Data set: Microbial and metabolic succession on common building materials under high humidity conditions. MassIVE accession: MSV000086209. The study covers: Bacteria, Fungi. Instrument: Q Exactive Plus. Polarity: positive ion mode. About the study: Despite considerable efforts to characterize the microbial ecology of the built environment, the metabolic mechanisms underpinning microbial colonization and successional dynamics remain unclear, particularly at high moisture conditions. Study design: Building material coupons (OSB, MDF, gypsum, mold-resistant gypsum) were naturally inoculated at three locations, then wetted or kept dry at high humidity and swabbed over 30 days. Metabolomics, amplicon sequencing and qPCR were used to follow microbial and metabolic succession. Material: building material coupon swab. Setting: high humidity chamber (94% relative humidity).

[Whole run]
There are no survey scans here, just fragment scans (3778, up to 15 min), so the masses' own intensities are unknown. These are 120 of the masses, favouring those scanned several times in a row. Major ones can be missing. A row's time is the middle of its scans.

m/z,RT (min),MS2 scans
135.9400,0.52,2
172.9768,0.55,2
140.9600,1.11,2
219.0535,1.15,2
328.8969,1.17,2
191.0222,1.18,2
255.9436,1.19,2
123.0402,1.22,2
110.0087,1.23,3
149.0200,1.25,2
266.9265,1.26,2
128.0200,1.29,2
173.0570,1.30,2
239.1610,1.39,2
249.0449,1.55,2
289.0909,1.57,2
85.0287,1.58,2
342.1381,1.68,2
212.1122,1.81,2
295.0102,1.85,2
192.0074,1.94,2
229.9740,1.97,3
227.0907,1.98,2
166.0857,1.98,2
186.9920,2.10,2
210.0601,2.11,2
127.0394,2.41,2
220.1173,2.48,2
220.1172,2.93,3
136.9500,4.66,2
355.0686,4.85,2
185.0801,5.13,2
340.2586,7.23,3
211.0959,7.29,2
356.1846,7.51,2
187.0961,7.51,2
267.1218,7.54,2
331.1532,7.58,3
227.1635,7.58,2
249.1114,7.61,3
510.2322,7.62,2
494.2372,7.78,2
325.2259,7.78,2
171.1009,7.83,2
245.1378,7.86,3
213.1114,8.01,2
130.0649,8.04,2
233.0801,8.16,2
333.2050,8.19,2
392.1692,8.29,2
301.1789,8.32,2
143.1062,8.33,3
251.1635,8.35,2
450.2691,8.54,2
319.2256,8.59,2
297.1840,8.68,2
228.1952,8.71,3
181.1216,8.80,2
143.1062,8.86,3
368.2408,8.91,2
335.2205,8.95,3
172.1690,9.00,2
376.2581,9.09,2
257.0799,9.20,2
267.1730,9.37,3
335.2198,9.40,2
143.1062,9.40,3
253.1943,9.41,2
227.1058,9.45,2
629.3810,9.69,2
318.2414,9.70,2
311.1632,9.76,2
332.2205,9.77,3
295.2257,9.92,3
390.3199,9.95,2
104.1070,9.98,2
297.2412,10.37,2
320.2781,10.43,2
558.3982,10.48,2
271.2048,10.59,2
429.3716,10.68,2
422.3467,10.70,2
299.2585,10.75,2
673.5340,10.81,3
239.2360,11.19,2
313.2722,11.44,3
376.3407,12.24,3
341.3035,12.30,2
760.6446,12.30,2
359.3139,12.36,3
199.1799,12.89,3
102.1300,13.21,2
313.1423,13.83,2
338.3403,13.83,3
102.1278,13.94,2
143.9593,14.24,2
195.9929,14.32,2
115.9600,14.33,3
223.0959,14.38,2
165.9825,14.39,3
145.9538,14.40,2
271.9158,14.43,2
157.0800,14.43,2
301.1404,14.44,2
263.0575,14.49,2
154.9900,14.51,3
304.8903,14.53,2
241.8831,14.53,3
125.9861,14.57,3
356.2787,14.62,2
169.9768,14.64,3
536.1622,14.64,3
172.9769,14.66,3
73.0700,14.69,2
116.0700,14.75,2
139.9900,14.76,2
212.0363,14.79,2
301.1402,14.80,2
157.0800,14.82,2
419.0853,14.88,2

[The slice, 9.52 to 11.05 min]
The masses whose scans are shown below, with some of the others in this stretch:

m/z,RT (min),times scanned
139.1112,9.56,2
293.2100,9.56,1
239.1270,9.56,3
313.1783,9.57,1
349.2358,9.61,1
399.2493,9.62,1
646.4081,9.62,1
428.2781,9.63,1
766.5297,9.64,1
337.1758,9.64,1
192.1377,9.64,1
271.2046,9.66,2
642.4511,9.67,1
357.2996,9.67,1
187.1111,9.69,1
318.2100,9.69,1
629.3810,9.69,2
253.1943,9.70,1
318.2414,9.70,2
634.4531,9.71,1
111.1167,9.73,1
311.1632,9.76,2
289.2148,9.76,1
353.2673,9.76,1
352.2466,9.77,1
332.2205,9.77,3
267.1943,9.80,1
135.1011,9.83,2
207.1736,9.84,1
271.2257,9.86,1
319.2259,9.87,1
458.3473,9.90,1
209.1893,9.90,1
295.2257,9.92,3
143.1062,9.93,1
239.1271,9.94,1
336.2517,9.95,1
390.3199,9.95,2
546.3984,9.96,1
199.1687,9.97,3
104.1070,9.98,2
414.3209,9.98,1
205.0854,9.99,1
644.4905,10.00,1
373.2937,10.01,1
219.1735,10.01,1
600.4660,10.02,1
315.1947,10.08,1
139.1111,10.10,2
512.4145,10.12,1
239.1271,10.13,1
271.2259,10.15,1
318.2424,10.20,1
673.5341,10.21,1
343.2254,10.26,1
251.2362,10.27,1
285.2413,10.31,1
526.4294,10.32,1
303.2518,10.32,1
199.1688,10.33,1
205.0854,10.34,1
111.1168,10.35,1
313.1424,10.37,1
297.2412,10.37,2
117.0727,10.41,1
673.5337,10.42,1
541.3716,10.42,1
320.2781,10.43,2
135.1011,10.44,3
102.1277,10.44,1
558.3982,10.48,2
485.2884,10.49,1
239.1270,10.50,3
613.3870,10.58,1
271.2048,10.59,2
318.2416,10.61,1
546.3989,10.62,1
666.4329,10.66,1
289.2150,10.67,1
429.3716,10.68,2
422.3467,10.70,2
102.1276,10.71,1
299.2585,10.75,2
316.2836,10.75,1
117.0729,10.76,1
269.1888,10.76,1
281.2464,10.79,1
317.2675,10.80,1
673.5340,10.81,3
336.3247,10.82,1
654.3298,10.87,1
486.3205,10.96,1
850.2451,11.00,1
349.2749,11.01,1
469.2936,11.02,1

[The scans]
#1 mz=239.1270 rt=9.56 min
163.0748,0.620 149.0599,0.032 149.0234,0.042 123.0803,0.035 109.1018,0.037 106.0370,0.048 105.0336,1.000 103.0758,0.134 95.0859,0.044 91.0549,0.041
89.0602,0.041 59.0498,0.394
Likely formula C13H18O4 ([M+H]+, ion C13H19O4+). Estimated probability 0.98.
Assigned peaks: 163.0748: C10H11O2+; 105.0336: C7H5O+; 103.0758: C5H11O2+; 95.0859: C7H11+; 91.0549: C7H7+; 89.0602: C4H9O2+; 59.0498: C3H7O+
Candidates for C13H18O4 [M+H]+, with the chance of each: 2-[2-(2-methoxyethoxy)ethoxy]-1-phenylethanone, COCCOCCOCC(=O)c1ccccc1 (0.14); 1-(2-hydroxypropoxy)propan-2-yl benzoate, CC(O)COCC(C)OC(=O)c1ccccc1 (0.09); none of these (0.77)

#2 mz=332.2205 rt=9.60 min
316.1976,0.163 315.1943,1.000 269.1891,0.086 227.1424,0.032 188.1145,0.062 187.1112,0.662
Ion formula C20H30NO3+; adduct and structure open. Estimated probability 0.98.
Assigned peaks: 315.1943: C20H27O3+; 269.1891: C19H25O+; 187.1112: C13H15O+

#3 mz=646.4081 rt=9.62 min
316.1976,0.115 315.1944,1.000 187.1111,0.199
[2M+NH4]+ of C20H26O3; a weak lead is CC(C)c1ccc2c(c1)C(=O)CC1C(C)(C(=O)O)CCCC21C or something close to it. Another ion of the same compound would help confirm this. Estimated probability 0.68.
Assigned peaks: 315.1944: C20H27O3+; 187.1111: C13H15O+

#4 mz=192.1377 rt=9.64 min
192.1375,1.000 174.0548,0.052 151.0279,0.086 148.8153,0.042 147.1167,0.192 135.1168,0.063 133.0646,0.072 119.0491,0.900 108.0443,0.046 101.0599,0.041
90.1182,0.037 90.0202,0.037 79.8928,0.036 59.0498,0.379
Ion formula C12H18NO+; adduct and structure open. Estimated probability 1.00. Likely class: Benzene and substituted derivatives.
Assigned peaks: 192.1375: C12H18NO+ precursor; 147.1167: C11H15+; 135.1168: C10H15+; 133.0646: C9H9O+; 119.0491: C8H7O+; 108.0443: C6H6NO+; 59.0498: C3H7O+

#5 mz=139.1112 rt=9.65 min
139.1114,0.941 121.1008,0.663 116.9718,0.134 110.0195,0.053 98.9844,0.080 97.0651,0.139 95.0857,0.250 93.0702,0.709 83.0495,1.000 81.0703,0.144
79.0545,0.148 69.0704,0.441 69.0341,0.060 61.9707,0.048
Ion formula C9H15O+; adduct and structure open. Estimated probability 1.00.
Assigned peaks: 139.1114: C9H15O+ precursor; 121.1008: C9H13+; 97.0651: C6H9O+; 95.0857: C7H11+; 93.0702: C7H9+; 83.0495: C5H7O+; 81.0703: C6H9+; 79.0545: C6H7+; 69.0704: C5H9+; 69.0341: C4H5O+
Candidates for C9H14O [M+H]+, with the chance of each: 2,4-Nonadienal, CCCCC=CC=CC=O (0.15); Isophorone, CC1=CC(=O)CC(C)(C)C1 (0.10); CC(C)C1C=CC(=O)CC1 (0.04); none of these (0.71)

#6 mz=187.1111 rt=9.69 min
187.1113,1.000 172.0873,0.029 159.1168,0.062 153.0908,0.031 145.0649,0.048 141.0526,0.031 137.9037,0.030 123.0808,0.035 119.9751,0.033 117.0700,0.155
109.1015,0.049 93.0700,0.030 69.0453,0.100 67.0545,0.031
Ion formula C13H15O+; adduct and structure open. Possibly formed in the source. Estimated probability 0.97.
Assigned peaks: 187.1113: C13H15O+ precursor; 172.0873: C12H12O+•; 159.1168: C12H15+; 145.0649: C10H9O+; 123.0808: C8H11O+; 117.0700: C9H9+; 93.0700: C7H9+; 67.0545: C5H7+

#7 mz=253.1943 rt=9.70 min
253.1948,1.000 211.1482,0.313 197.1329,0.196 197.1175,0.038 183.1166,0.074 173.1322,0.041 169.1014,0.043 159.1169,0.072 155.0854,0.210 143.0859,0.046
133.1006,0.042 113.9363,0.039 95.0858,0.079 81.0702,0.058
Ion formula C19H25+; adduct and structure open. Estimated probability 1.00.
Assigned peaks: 253.1948: C19H25+ precursor; 211.1482: C16H19+; 197.1329: C15H17+; 183.1166: C14H15+; 173.1322: C13H17+; 169.1014: C13H13+; 159.1169: C12H15+; 155.0854: C12H11+; 143.0859: C11H11+; 133.1006: C10H13+; 95.0858: C7H11+; 81.0702: C6H9+

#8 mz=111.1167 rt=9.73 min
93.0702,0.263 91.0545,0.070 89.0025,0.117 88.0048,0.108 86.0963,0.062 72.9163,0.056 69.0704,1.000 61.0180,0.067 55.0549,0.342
Ion formula C8H15+; adduct and structure open. Estimated probability 1.00.
Assigned peaks: 69.0704: C5H9+; 55.0549: C4H7+

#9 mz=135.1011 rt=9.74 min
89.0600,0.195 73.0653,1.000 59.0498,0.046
Ion formula C6H15O3+; adduct and structure open. Estimated probability 1.00.
Assigned peaks: 89.0600: C4H9O2+; 73.0653: C4H9O+; 59.0498: C3H7O+

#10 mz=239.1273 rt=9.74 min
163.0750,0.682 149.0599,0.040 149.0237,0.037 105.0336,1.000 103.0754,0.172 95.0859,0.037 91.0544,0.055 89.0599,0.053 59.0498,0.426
Likely formula C13H18O4 ([M+H]+, ion C13H19O4+). Estimated probability 0.98.
Assigned peaks: 163.0750: C10H11O2+; 149.0599: C9H9O2+; 105.0336: C7H5O+; 103.0754: C5H11O2+; 91.0544: C7H7+; 89.0599: C4H9O2+; 59.0498: C3H7O+
Candidates for C13H18O4 [M+H]+, with the chance of each: 2-[2-(2-methoxyethoxy)ethoxy]-1-phenylethanone, COCCOCCOCC(=O)c1ccccc1 (0.14); 1-(2-hydroxypropoxy)propan-2-yl benzoate, CC(O)COCC(C)OC(=O)c1ccccc1 (0.09); none of these (0.77)

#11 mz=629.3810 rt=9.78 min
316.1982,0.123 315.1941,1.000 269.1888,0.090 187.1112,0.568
Elutes with scan 3, and together they fit one molecule, C20H26O3, as [2M+NH4]+ there and [2M+H]+ here. So this ion is probably C40H53O6+.
Assigned peaks: 315.1941: C20H27O3+; 269.1888: C19H25O+; 187.1112: C13H15O+

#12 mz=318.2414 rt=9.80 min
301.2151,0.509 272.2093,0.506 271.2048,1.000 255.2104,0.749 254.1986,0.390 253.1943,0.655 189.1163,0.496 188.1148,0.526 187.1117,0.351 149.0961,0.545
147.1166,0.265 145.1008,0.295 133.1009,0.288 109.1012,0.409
Likely formula C20H28O2 ([M+NH4]+, ion C20H32NO2+). Estimated probability 0.73.
Assigned peaks: 301.2151: C20H29O2+; 271.2048: C19H27O+; 255.2104: C19H27+; 253.1943: C19H25+; 187.1117: C13H15O+; 149.0961: C10H13O+; 147.1166: C11H15+; 145.1008: C11H13+; 133.1009: C10H13+; 109.1012: C8H13+
Candidates for C20H28O2 [M+NH4]+, with the chance of each: dehydroabietic acid, CC(C)c1ccc2c(c1)CCC1C(C)(C(=O)O)CCCC21C (0.22); none of these (0.78)

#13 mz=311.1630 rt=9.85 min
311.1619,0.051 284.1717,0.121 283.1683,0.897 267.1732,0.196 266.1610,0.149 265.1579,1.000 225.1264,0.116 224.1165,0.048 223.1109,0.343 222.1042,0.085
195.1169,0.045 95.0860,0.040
Ion formula C20H23O3+; adduct and structure open. Estimated probability 0.97.
Assigned peaks: 311.1619: C20H23O3+ precursor; 283.1683: C19H23O2+; 267.1732: C19H23O+; 265.1579: C19H21O+; 225.1264: C16H17O+; 223.1109: C16H15O+; 195.1169: C15H15+; 95.0860: C7H11+

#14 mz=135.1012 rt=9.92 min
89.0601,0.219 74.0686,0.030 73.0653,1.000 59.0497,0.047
Ion formula C6H15O3+; adduct and structure open. Estimated probability 1.00.
Assigned peaks: 89.0601: C4H9O2+; 73.0653: C4H9O+; 59.0497: C3H7O+

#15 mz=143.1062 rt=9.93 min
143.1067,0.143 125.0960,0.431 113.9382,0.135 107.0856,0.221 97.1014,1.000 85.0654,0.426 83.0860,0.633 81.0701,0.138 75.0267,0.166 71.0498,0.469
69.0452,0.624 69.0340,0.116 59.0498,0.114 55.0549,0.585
Likely formula C8H14O2 ([M+H]+, ion C8H15O2+). Estimated probability 0.95.
Assigned peaks: 143.1067: C8H15O2+ precursor; 125.0960: C8H13O+; 107.0856: C8H11+; 97.1014: C7H13+; 85.0654: C5H9O+; 83.0860: C6H11+; 81.0701: C6H9+; 71.0498: C4H7O+; 69.0340: C4H5O+; 59.0498: C3H7O+; 55.0549: C4H7+
Candidates for C8H14O2 [M+H]+, with the chance of each: CCCC1CCCC(=O)O1 (0.14); Cyclohexyl acetate, CC(=O)OC1CCCCC1 (0.07); hex-2-enyl acetate, CCCC=CCOC(C)=O (0.03); none of these (0.76)

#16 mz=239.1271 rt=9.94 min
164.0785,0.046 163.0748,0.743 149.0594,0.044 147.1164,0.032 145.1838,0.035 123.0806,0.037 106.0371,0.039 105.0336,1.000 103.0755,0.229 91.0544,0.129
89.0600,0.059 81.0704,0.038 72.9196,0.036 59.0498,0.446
Likely formula C13H18O4 ([M+H]+, ion C13H19O4+). Estimated probability 0.98.
Assigned peaks: 163.0748: C10H11O2+; 149.0594: C9H9O2+; 105.0336: C7H5O+; 103.0755: C5H11O2+; 91.0544: C7H7+; 89.0600: C4H9O2+; 59.0498: C3H7O+
Candidates for C13H18O4 [M+H]+, with the chance of each: 2-[2-(2-methoxyethoxy)ethoxy]-1-phenylethanone, COCCOCCOCC(=O)c1ccccc1 (0.14); 1-(2-hydroxypropoxy)propan-2-yl benzoate, CC(O)COCC(C)OC(=O)c1ccccc1 (0.09); none of these (0.77)

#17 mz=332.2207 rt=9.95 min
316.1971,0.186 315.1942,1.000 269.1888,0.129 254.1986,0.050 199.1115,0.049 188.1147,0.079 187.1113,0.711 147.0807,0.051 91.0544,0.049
Ion formula C20H30NO3+; adduct and structure open. Estimated probability 0.98.
Assigned peaks: 315.1942: C20H27O3+; 269.1888: C19H25O+; 199.1115: C14H15O+; 187.1113: C13H15O+; 147.0807: C10H11O+; 91.0544: C7H7+

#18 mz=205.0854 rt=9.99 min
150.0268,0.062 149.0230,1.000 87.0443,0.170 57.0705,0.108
Ion formula C12H13O3+; adduct and structure open. Estimated probability 1.00.
Assigned peaks: 149.0230: C8H5O3+; 87.0443: C4H7O2+; 57.0705: C4H9+

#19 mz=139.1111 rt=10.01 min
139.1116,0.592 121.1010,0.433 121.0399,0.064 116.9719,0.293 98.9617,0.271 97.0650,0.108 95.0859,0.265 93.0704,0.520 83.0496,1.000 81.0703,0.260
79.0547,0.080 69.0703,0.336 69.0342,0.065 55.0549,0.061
Ion formula C9H15O+; adduct and structure open. Estimated probability 1.00.
Assigned peaks: 139.1116: C9H15O+ precursor; 121.1010: C9H13+; 97.0650: C6H9O+; 95.0859: C7H11+; 93.0704: C7H9+; 83.0496: C5H7O+; 81.0703: C6H9+; 79.0547: C6H7+; 69.0703: C5H9+; 69.0342: C4H5O+; 55.0549: C4H7+
Candidates for C9H14O [M+H]+, with the chance of each: 2,4-Nonadienal, CCCCC=CC=CC=O (0.15); Isophorone, CC1=CC(=O)CC(C)(C)C1 (0.10); CC(C)C1C=CC(=O)CC1 (0.04); none of these (0.71)

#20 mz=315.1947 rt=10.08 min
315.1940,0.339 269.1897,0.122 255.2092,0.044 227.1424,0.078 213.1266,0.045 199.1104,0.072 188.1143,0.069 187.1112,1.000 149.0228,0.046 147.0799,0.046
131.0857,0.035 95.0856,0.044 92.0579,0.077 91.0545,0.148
Tentative: 1,4a-dimethyl-9-oxo-7-propan-2-yl-3,4,10,10a-tetrahydro-2H-phenanthrene-1-carboxylic acid (C20H26O3, [M+H]+), CC(C)c1ccc2c(c1)C(=O)CC1C(C)(C(=O)O)CCCC21C, or a close isomer.
Assigned peaks: 315.1940: C20H27O3+ precursor; 269.1897: C19H25O+; 227.1424: C16H19O+; 213.1266: C15H17O+; 187.1112: C13H15O+; 147.0799: C10H11O+; 131.0857: C10H11+

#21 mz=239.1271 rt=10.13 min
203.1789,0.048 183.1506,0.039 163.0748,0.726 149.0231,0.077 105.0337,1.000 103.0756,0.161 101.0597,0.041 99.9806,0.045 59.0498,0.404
Likely formula C13H18O4 ([M+H]+, ion C13H19O4+). Estimated probability 0.98.
Assigned peaks: 163.0748: C10H11O2+; 105.0337: C7H5O+; 103.0756: C5H11O2+; 101.0597: C5H9O2+; 59.0498: C3H7O+
Candidates for C13H18O4 [M+H]+, with the chance of each: 2-[2-(2-methoxyethoxy)ethoxy]-1-phenylethanone, COCCOCCOCC(=O)c1ccccc1 (0.14); 1-(2-hydroxypropoxy)propan-2-yl benzoate, CC(O)COCC(C)OC(=O)c1ccccc1 (0.09); none of these (0.77)

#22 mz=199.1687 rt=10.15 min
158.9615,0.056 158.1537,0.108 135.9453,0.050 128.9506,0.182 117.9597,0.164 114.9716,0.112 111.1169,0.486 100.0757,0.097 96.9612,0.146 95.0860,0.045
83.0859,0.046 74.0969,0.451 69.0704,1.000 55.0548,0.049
Likely formula C12H22O2 ([M+H]+, ion C12H23O2+). Estimated probability 0.94.
Assigned peaks: 111.1169: C8H15+; 95.0860: C7H11+; 83.0859: C6H11+; 69.0704: C5H9+; 55.0548: C4H7+

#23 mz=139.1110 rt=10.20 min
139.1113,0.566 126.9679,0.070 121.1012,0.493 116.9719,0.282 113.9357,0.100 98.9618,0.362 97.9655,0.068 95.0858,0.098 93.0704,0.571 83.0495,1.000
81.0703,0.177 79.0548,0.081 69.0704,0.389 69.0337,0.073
Ion formula C9H15O+; adduct and structure open. Estimated probability 1.00.
Assigned peaks: 139.1113: C9H15O+ precursor; 121.1012: C9H13+; 95.0858: C7H11+; 93.0704: C7H9+; 83.0495: C5H7O+; 81.0703: C6H9+; 79.0548: C6H7+; 69.0704: C5H9+; 69.0337: C4H5O+

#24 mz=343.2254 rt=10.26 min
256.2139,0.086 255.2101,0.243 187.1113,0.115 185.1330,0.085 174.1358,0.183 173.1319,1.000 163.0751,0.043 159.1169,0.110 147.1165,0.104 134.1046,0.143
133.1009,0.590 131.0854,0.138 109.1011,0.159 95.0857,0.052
Likely formula C22H30O3 ([M+H]+, ion C22H31O3+). Estimated probability 0.96.
Assigned peaks: 255.2101: C19H27+; 187.1113: C13H15O+; 185.1330: C14H17+; 173.1319: C13H17+; 163.0751: C10H11O2+; 159.1169: C12H15+; 147.1165: C11H15+; 133.1009: C10H13+; 131.0854: C10H11+; 109.1011: C8H13+; 95.0857: C7H11+
Candidates for C22H30O3 [M+H]+, with the chance of each: CC(=O)OC(=O)C1(C)CCCC2(C)c3ccc(C(C)C)cc3CCC12 (in silico) (0.09); CC(=O)c1cc2c(cc1C(C)C)C1(C)CCCC(C)(C(=O)O)C1CC2 (0.08); COC(=O)C1(C)CCCC2(C)c3cc(C=O)c(C(C)C)cc3CCC12 (0.08); none of these (0.75)

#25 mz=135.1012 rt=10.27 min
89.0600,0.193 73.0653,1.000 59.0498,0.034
Ion formula C6H15O3+; adduct and structure open. Estimated probability 1.00.
Assigned peaks: 89.0600: C4H9O2+; 73.0653: C4H9O+

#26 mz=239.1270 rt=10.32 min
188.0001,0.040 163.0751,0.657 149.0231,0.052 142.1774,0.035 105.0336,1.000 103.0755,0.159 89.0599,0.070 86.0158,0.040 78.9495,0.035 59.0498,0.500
Likely formula C13H18O4 ([M+H]+, ion C13H19O4+). Estimated probability 0.99.
Assigned peaks: 163.0751: C10H11O2+; 105.0336: C7H5O+; 103.0755: C5H11O2+; 89.0599: C4H9O2+; 59.0498: C3H7O+
Candidates for C13H18O4 [M+H]+, with the chance of each: 2-[2-(2-methoxyethoxy)ethoxy]-1-phenylethanone, COCCOCCOCC(=O)c1ccccc1 (0.14); 1-(2-hydroxypropoxy)propan-2-yl benzoate, CC(O)COCC(C)OC(=O)c1ccccc1 (0.09); none of these (0.77)

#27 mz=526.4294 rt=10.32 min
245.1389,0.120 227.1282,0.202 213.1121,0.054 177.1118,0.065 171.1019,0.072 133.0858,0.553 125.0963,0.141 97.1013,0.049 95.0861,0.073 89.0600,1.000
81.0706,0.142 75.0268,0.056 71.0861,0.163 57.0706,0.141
Likely formula C27H56O8 ([M+NH4]+, ion C27H60NO8+). Estimated probability 0.91.
Assigned peaks: 245.1389: C12H21O5+; 227.1282: C12H19O4+; 213.1121: C11H17O4+; 171.1019: C9H15O3+; 125.0963: C8H13O+; 97.1013: C7H13+; 95.0861: C7H11+; 81.0706: C6H9+; 71.0861: C5H11+; 57.0706: C4H9+

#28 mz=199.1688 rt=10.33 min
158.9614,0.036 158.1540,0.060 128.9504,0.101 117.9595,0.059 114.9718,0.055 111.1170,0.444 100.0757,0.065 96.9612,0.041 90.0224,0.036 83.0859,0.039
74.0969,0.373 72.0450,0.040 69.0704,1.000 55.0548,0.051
Likely formula C12H22O2 ([M+H]+, ion C12H23O2+). Estimated probability 0.94.
Assigned peaks: 111.1170: C8H15+; 69.0704: C5H9+; 55.0548: C4H7+

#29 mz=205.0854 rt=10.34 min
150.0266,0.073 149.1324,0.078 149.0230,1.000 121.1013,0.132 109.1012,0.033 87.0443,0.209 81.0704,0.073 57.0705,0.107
Ion formula C12H13O3+; adduct and structure open. Estimated probability 1.00.
Assigned peaks: 149.0230: C8H5O3+; 121.1013: C9H13+; 87.0443: C4H7O2+; 81.0704: C6H9+; 57.0705: C4H9+

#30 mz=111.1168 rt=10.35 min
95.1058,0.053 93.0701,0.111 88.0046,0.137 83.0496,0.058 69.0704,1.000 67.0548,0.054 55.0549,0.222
Ion formula C8H15+; adduct and structure open. Possibly formed in the source. Estimated probability 1.00.
Assigned peaks: 69.0704: C5H9+; 67.0548: C5H7+; 55.0549: C4H7+

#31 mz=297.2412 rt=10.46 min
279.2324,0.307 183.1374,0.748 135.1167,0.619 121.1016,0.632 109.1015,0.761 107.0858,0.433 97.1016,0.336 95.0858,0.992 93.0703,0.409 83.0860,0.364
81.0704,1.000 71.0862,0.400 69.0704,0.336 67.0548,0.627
Ion formula C18H33O3+; adduct and structure open. Estimated probability 1.00.
Assigned peaks: 279.2324: C18H31O2+; 183.1374: C11H19O2+; 135.1167: C10H15+; 121.1016: C9H13+; 109.1015: C8H13+; 107.0858: C8H11+; 97.1016: C7H13+; 95.0858: C7H11+; 93.0703: C7H9+; 83.0860: C6H11+; 81.0704: C6H9+; 71.0862: C5H11+; 69.0704: C5H9+; 67.0548: C5H7+

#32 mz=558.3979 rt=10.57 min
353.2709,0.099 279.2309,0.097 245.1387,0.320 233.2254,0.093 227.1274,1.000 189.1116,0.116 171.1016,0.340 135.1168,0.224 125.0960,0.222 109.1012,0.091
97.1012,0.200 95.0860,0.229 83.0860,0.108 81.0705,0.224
Likely formula C30H52O8 ([M+NH4]+, ion C30H56NO8+). Estimated probability 0.91.
Assigned peaks: 279.2309: C18H31O2+; 245.1387: C12H21O5+; 233.2254: C17H29+; 227.1274: C12H19O4+; 189.1116: C9H17O4+; 171.1016: C9H15O3+; 135.1168: C10H15+; 125.0960: C8H13O+; 109.1012: C8H13+; 97.1012: C7H13+; 95.0860: C7H11+; 83.0860: C6H11+; 81.0705: C6H9+

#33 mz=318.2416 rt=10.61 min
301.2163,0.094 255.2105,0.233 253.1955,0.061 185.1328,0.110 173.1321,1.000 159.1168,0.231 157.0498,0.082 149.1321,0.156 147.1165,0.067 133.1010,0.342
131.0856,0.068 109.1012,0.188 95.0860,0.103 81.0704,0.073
Ion formula C20H32NO2+; adduct and structure open. Estimated probability 1.00.
Assigned peaks: 301.2163: C20H29O2+; 255.2105: C19H27+; 253.1955: C19H25+; 185.1328: C14H17+; 173.1321: C13H17+; 159.1168: C12H15+; 149.1321: C11H17+; 147.1165: C11H15+; 133.1010: C10H13+; 131.0856: C10H11+; 109.1012: C8H13+; 95.0860: C7H11+; 81.0704: C6H9+

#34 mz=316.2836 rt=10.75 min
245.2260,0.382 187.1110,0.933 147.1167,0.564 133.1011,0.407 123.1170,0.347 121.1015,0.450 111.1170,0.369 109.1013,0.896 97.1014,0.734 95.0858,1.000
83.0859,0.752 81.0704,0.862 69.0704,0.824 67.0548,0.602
Ion formula C18H38NO3+; adduct and structure open. Estimated probability 1.00.
Assigned peaks: 245.2260: C18H29+; 147.1167: C11H15+; 133.1011: C10H13+; 123.1170: C9H15+; 121.1015: C9H13+; 111.1170: C8H15+; 109.1013: C8H13+; 97.1014: C7H13+; 95.0858: C7H11+; 83.0859: C6H11+; 81.0704: C6H9+; 69.0704: C5H9+; 67.0548: C5H7+
Candidates for C18H34O3 [M+NH4]+, with the chance of each: FA 18:1+1O, CCCCCCCCC1OC1CCCCCCCC(=O)O (0.48); none of these (0.52)

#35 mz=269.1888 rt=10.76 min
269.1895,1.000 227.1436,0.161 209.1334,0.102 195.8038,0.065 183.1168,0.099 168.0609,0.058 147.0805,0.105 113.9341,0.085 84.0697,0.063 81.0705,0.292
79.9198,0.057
Likely formula C19H26O2 ([M+H-H2O]+, ion C19H25O+). A better scan would help confirm this. Estimated probability 0.70.
Assigned peaks: 269.1895: C19H25O+ precursor; 227.1436: C16H19O+; 183.1168: C14H15+; 147.0805: C10H11O+; 81.0705: C6H9+

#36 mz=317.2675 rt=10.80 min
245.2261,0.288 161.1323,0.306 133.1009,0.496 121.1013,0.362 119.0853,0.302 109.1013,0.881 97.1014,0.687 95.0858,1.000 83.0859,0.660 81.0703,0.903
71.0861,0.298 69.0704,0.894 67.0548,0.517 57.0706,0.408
Tentative: 9,10-Dihydroxystearic acid (C18H36O4, [M+H]+), C(CC)CCCCCC(O)C(O)CCCCCCCC(=O)O, or a close isomer. Branching and double-bond position are not determined by this spectrum.
Assigned peaks: 109.1013: C8H13+; 97.1014: C7H13+; 95.0858: C7H11+; 83.0859: C6H11+; 81.0703: C6H9+; 71.0861: C5H11+; 69.0704: C5H9+; 67.0548: C5H7+; 57.0706: C4H9+

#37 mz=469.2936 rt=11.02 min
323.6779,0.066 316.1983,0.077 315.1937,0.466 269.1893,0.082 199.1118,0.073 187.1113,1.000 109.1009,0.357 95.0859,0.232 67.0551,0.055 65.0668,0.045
Best ion formula, uncertain: C29H41O5+. Estimated probability 0.66.
Assigned peaks: 315.1937: C20H27O3+; 269.1893: C19H25O+; 199.1118: C14H15O+; 187.1113: C13H15O+; 109.1009: C8H13+; 95.0859: C7H11+; 67.0551: C5H7+

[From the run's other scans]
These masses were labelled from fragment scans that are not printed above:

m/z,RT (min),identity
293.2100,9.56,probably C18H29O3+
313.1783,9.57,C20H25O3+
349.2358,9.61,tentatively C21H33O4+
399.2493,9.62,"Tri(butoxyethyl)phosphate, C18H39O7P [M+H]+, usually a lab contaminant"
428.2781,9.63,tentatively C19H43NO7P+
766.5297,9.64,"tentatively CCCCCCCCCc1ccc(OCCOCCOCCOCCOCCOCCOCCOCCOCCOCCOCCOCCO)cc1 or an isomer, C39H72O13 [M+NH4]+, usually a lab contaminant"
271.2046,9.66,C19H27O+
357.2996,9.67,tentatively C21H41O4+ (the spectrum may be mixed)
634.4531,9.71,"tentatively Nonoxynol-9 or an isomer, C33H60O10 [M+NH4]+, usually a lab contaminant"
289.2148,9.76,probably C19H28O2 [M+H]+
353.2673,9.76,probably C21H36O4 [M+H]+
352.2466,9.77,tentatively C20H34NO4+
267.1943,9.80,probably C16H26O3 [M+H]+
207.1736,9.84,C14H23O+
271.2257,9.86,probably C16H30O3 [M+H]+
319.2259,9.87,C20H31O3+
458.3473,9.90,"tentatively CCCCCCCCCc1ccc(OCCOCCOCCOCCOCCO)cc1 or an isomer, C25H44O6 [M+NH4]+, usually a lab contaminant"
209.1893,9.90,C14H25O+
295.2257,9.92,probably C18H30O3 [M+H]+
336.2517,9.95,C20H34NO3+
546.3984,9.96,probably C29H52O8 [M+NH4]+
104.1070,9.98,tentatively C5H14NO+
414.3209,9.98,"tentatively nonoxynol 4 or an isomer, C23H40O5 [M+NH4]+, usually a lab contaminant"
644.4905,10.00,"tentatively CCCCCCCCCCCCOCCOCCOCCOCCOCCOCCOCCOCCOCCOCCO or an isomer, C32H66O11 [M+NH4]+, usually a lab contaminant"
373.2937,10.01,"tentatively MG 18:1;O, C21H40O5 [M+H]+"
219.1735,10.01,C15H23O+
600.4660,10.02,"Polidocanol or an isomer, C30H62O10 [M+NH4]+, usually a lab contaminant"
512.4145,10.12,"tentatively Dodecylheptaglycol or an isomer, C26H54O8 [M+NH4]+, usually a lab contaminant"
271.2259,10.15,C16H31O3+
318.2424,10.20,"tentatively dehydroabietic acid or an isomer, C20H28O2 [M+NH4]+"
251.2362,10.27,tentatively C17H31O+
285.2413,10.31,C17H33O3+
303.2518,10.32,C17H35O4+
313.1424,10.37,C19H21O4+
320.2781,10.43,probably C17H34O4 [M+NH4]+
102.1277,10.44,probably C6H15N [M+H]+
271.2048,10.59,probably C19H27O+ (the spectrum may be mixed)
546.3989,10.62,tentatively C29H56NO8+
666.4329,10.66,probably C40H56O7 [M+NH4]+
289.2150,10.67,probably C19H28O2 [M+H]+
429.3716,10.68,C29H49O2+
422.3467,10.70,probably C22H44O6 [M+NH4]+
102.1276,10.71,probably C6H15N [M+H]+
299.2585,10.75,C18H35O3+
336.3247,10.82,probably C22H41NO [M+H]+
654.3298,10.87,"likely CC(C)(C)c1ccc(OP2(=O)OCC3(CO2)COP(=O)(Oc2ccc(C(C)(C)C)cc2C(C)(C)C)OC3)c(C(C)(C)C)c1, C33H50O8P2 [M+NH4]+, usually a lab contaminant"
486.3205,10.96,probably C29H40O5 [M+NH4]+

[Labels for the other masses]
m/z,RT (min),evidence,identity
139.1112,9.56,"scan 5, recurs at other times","C9H15O+ (perhaps background, or a peak's tail)"
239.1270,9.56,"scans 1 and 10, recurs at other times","probably C13H18O4 [M+H]+ (perhaps background, or a peak's tail)"
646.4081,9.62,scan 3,"tentatively CC(C)c1ccc2c(c1)C(=O)CC1C(C)(C(=O)O)CCCC21C or an isomer, C20H26O3 [2M+NH4]+"
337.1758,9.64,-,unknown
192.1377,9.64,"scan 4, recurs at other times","C12H18NO+ (perhaps background, or a peak's tail)"
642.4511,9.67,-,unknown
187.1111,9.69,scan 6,probably C13H15O+
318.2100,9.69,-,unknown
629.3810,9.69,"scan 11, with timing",probably [2M+H]+ of the molecule that gives 646.4081 (tentatively CC(C)c1ccc2c(c1)C(=O)CC1C(C)(C(=O)O)CCCC21C or an isomer)
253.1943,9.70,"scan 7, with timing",probably [M+H-2H2O]+ of the molecule that gives 289.2148 (C19H28O2)
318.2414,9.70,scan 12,probably C20H28O2 [M+NH4]+
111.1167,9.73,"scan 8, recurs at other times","C8H15+ (perhaps background, or a peak's tail)"
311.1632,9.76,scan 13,C20H23O3+
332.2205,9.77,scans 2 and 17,C20H30NO3+
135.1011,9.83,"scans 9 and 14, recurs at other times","C6H15O3+ (perhaps background, or a peak's tail)"
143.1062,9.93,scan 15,probably C8H14O2 [M+H]+
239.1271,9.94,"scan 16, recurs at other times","probably C13H18O4 [M+H]+ (perhaps background, or a peak's tail)"
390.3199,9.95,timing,probably [M+NH4]+ of the molecule that gives 373.2937 (tentatively MG 18:1;O)
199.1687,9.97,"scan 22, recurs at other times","probably C12H22O2 [M+H]+ (perhaps background, or a peak's tail)"
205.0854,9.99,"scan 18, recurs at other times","C12H13O3+ (perhaps background, or a peak's tail)"
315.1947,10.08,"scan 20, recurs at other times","tentatively 1,4a-dimethyl-9-oxo-7-propan-2-yl-3,4,10,10a-tetrahydro-2H-phenanthrene-1-carboxylic acid or an isomer, C20H26O3 [M+H]+ (perhaps background, or a peak's tail)"
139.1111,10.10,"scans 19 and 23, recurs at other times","C9H15O+ (perhaps background, or a peak's tail)"
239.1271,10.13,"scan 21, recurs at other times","probably C13H18O4 [M+H]+ (perhaps background, or a peak's tail)"
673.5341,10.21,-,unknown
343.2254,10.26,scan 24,probably C22H30O3 [M+H]+
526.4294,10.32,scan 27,probably C27H56O8 [M+NH4]+
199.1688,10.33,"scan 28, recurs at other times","probably C12H22O2 [M+H]+ (perhaps background, or a peak's tail)"
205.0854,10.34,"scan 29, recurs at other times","C12H13O3+ (perhaps background, or a peak's tail)"
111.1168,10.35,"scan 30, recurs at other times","C8H15+ (perhaps background, or a peak's tail)"
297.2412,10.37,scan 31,C18H33O3+
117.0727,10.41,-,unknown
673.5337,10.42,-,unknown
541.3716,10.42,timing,probably [M+H]+ of the molecule that gives 558.3982 (C30H52O8)
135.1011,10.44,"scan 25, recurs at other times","C6H15O3+ (perhaps background, or a peak's tail)"
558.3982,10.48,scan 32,probably C30H52O8 [M+NH4]+
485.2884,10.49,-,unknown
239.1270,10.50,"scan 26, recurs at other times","probably C13H18O4 [M+H]+ (perhaps background, or a peak's tail)"
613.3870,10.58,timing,probably [M+H-2H2O]+ of the molecule that gives 666.4329 (C40H56O7)
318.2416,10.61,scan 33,C20H32NO2+
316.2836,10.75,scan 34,C18H38NO3+
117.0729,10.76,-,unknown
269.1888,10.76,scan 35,probably C19H26O2 [M+H-H2O]+
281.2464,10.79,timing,"probably [M+H-2H2O]+ of the molecule that gives 317.2675 (tentatively 9,10-Dihydroxystearic acid or an isomer)"
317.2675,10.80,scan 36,"tentatively 9,10-Dihydroxystearic acid or an isomer, C18H36O4 [M+H]+"
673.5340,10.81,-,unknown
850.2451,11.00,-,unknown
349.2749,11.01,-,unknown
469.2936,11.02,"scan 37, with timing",probably [M+H]+ of the molecule that gives 486.3205 (C29H40O5)

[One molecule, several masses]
- At 9.62 min, 2 masses probably come from one molecule, tentatively CC(C)c1ccc2c(c1)C(=O)CC1C(C)(C(=O)O)CCCC21C or an isomer (C20H26O3): 646.4081 [2M+NH4]+ and 629.3810 [2M+H]+.
- At 9.76 min, 2 masses probably come from one molecule, C19H28O2: 289.2148 [M+H]+ and 253.1943 [M+H-2H2O]+.
- At 10.01 min, 2 masses probably come from one molecule, tentatively MG 18:1;O (C21H40O5): 373.2937 [M+H]+ and 390.3199 [M+NH4]+.
- At 10.48 min, 2 masses probably come from one molecule, C30H52O8: 558.3982 [M+NH4]+ and 541.3716 [M+H]+.
- At 10.66 min, 2 masses probably come from one molecule, C40H56O7: 666.4329 [M+NH4]+ and 613.3870 [M+H-2H2O]+.
- At 10.80 min, 2 masses probably come from one molecule, tentatively 9,10-Dihydroxystearic acid or an isomer (C18H36O4): 317.2675 [M+H]+ and 281.2464 [M+H-2H2O]+.
- At 10.96 min, 2 masses probably come from one molecule, C29H40O5: 486.3205 [M+NH4]+ and 469.2936 [M+H]+.